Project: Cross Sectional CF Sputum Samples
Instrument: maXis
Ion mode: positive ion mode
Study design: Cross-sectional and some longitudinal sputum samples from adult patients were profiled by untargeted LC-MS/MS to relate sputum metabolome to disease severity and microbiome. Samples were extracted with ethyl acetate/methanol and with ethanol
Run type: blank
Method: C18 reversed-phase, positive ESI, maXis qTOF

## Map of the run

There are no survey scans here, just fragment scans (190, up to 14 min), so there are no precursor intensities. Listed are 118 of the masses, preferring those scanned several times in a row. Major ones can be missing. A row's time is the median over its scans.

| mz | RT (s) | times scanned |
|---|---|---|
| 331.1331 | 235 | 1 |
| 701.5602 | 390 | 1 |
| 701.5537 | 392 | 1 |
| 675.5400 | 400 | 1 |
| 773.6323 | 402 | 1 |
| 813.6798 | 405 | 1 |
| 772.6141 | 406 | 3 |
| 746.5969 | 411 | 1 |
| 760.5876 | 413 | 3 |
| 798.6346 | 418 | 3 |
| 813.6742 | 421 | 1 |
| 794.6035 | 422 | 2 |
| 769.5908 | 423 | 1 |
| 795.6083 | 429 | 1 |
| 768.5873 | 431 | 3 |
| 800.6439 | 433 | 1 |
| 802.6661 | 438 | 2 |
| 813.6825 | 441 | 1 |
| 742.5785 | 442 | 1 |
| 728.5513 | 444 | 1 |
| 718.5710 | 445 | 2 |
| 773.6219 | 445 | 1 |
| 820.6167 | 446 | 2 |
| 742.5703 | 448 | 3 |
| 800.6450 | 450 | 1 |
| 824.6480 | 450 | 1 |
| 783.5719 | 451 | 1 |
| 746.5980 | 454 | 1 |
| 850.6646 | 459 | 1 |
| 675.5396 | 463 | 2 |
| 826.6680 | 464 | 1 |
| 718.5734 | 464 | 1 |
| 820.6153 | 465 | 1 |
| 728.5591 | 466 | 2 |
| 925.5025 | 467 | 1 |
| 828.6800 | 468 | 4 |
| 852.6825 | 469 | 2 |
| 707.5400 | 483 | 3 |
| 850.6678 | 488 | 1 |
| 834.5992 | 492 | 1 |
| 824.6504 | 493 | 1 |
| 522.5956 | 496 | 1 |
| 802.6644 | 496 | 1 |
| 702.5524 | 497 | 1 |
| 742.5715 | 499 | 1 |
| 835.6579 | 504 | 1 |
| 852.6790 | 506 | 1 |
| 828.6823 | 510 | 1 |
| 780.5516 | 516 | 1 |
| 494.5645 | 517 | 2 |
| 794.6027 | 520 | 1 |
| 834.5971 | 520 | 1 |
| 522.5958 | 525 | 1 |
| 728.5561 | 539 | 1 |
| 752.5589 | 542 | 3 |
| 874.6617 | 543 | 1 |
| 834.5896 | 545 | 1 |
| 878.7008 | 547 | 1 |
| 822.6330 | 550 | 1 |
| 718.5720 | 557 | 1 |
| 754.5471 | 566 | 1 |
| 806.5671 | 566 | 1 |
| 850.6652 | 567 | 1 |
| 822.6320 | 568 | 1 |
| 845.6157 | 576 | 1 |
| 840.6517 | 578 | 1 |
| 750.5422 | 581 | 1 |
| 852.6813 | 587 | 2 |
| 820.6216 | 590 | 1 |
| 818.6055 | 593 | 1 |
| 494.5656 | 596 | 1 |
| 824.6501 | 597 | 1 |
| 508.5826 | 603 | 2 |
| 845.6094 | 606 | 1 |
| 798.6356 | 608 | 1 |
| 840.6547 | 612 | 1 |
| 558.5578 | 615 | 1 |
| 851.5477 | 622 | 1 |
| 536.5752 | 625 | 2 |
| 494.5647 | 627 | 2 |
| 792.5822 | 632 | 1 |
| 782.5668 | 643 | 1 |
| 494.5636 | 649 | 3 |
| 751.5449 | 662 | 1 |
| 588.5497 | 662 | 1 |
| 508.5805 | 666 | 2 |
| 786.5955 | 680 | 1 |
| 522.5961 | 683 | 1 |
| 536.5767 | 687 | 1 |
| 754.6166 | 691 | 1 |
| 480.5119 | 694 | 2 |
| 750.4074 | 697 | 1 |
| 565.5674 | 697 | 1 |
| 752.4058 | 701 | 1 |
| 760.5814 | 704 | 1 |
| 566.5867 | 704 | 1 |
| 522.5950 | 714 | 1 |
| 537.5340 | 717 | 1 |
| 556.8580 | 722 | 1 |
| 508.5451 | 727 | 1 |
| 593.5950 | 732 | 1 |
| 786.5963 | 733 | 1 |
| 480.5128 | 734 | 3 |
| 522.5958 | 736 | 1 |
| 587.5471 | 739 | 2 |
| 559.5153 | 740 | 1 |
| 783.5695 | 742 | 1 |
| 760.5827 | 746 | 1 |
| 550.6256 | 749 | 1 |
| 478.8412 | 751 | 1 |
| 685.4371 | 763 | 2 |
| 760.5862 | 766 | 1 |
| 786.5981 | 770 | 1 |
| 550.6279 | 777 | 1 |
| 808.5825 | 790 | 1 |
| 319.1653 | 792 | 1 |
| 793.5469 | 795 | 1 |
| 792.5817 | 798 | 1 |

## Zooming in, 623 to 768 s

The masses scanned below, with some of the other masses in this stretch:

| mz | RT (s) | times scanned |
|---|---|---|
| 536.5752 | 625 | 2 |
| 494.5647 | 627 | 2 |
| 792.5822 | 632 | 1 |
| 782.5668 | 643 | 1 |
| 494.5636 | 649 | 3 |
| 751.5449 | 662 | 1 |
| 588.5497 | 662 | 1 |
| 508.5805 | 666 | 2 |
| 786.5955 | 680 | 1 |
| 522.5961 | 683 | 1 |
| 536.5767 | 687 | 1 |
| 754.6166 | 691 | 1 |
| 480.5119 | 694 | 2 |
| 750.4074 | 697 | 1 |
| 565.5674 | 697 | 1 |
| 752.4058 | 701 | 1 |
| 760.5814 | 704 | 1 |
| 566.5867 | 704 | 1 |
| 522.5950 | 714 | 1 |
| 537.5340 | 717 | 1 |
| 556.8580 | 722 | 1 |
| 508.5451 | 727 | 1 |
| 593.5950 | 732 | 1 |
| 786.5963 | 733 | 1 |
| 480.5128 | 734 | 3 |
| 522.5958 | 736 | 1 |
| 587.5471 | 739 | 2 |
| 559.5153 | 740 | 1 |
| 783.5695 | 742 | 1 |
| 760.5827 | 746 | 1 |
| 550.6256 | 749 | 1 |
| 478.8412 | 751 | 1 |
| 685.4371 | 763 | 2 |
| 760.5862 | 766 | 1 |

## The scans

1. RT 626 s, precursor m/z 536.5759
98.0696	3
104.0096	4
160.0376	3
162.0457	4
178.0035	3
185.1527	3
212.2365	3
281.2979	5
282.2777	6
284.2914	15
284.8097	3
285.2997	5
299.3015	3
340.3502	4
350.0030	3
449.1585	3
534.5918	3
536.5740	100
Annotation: Tentative composition C36H74NO+.

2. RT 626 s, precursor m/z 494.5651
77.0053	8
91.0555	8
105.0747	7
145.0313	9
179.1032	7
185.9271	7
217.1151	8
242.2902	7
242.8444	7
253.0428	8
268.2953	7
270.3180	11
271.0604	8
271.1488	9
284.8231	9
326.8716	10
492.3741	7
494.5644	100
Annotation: Tentative composition C34H72N+.

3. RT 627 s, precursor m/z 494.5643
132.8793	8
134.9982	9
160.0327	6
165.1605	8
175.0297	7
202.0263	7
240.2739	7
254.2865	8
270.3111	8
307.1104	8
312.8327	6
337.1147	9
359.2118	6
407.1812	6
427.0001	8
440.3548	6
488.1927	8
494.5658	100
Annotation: Tentative composition C34H72N+. A better scan would help confirm this.

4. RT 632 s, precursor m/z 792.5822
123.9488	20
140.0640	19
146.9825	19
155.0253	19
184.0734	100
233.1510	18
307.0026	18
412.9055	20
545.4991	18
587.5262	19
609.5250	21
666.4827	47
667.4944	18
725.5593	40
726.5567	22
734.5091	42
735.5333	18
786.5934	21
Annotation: Tentative composition C44H84NNaO7P+. This ion alone may not settle the call.

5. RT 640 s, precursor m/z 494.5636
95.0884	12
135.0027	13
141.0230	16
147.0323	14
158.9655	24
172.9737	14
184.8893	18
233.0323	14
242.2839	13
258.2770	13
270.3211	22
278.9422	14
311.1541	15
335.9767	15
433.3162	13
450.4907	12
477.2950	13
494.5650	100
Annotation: Tentative composition C34H72N+. A better scan would help confirm this. Much of the strong signal is not assigned to this ion.

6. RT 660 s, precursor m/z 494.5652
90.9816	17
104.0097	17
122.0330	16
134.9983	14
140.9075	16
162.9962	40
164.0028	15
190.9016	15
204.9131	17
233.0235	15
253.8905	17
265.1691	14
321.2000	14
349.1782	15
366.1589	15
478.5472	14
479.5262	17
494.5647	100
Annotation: Tentative composition C34H72N+. Much of the strong signal is not assigned to this ion.

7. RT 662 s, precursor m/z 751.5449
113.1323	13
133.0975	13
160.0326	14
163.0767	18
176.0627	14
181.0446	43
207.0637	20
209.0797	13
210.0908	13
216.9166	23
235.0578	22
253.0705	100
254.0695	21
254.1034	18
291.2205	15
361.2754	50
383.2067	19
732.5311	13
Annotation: Small ions: 113.1323 C8H17+.

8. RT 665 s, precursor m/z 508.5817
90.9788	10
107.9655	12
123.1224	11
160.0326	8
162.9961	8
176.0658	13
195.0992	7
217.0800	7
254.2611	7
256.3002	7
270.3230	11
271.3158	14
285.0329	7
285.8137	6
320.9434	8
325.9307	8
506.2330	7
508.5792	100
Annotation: Tentative composition C35H74N+. A better scan would help confirm this.

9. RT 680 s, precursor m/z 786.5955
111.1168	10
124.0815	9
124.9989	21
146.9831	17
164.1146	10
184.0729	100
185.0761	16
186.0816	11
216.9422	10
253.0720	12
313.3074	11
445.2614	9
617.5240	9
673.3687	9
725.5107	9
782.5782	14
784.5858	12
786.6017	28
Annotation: Tentative composition C44H85NO8P+.
Peak assignments:
786.6017 = C44H85NO8P+ precursor
617.5240 = C36H74O5P+ (C8H11NO3 lost)
146.9831 = C4H4O4P+
124.9989 = C2H6O4P+
111.1168 = C8H15+

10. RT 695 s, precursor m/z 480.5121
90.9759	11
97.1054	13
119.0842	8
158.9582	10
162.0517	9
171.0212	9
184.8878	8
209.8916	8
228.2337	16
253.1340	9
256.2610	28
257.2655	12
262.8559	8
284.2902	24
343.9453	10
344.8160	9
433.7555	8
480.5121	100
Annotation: Tentative composition C32H66NO+.

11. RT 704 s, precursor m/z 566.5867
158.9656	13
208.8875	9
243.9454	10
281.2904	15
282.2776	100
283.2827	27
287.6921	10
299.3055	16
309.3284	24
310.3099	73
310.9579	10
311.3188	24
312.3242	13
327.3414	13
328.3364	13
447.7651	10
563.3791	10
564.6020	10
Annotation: Tentative composition C37H76NO2+.
Peak assignments:
312.3242 = C20H42NO+
310.3099 = C20H40NO+
282.2776 = C18H36NO+

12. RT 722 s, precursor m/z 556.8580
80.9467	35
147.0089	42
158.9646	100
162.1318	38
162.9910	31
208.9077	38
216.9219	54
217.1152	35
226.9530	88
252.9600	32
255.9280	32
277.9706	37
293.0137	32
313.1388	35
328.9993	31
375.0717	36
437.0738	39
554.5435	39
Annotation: Formula candidates: C10H13BrCl2KN2O13+ 0.59. If right, neutral C10H13BrCl2N2O13, [M+K]+. Assuming C10H13BrCl2KN2O13+: peaks explained: 293.0137 C9H9O11+, 226.9530 C7H6Cl2KN2+, 216.9219 C6H4Cl2KO2+, 147.0089 C3H9ClKN2+.

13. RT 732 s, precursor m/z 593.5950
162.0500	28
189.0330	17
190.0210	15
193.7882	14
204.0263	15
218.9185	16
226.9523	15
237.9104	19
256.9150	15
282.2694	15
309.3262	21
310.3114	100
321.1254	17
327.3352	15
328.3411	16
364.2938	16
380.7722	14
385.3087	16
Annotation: Tentative composition C38H77N2O2+. Much of the strong signal is not assigned to this ion.

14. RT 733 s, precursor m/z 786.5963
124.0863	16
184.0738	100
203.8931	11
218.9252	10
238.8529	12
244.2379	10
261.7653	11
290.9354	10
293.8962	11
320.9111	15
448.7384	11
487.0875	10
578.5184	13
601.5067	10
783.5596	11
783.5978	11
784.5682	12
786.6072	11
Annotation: phosphatidylcholine; PC 36:2; C44H84NO8P; [M+H]+. Only the total of carbons and double bonds is known.

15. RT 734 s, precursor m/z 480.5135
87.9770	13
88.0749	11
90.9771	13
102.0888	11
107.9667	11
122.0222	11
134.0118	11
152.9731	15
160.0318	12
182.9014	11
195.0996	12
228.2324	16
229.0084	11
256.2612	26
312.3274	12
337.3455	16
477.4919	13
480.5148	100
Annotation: Tentative composition C32H66NO+. Much of the strong signal is not assigned to this ion.

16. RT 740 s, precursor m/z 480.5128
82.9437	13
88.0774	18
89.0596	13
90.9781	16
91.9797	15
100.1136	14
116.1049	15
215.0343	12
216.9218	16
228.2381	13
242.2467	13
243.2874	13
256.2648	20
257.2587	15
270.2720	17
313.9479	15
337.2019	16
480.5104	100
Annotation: Tentative composition C32H66NO+. Much of the strong signal is not assigned to this ion.

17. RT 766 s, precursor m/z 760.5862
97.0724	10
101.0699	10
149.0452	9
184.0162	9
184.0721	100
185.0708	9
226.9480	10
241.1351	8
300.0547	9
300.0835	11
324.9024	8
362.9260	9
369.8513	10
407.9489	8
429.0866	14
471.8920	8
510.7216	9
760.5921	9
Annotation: Fragments are those of a phosphatidylcholine. Mass fits PC 34:1, C42H82NO8P, as [M+H]+. Only the total of carbons and double bonds is known.
Peak assignments:
760.5921 = C42H83NO8P+ precursor
300.0835 = C9H19NO8P+
184.0162 = C7H7NO3P+
149.0452 = C5H9O5+

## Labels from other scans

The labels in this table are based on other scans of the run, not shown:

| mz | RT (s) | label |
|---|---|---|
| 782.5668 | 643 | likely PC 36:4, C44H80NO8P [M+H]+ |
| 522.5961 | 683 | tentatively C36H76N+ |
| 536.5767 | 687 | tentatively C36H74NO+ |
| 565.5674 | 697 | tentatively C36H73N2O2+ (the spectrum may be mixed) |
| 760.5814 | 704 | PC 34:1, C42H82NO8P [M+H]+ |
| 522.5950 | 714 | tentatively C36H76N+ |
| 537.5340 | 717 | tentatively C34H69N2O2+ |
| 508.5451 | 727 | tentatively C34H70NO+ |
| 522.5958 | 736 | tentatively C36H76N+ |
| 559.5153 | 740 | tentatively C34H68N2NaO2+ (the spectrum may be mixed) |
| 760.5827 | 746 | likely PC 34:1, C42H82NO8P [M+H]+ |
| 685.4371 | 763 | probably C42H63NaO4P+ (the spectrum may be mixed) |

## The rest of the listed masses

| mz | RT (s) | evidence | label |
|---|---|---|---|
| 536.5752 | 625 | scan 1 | tentatively C36H74NO+ |
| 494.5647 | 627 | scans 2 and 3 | tentatively C34H72N+ |
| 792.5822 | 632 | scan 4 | tentatively C44H84NNaO7P+ |
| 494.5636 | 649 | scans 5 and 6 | tentatively C34H72N+ (the spectrum may be mixed) |
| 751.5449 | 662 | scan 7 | unknown |
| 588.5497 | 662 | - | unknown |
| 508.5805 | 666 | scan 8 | tentatively C35H74N+ |
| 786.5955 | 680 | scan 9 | tentatively C44H85NO8P+ |
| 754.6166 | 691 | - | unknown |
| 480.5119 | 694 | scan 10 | tentatively C32H66NO+ |
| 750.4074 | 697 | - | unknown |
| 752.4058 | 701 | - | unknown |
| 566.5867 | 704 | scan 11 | tentatively C37H76NO2+ |
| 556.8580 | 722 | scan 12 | unknown |
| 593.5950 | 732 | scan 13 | tentatively C38H77N2O2+ (the spectrum may be mixed) |
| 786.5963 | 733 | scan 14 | PC 36:2, C44H84NO8P [M+H]+ |
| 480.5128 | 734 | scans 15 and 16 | tentatively C32H66NO+ (the spectrum may be mixed) |
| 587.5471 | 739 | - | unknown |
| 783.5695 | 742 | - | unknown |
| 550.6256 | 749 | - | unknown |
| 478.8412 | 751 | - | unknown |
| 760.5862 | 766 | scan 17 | PC 34:1, C42H82NO8P [M+H]+ |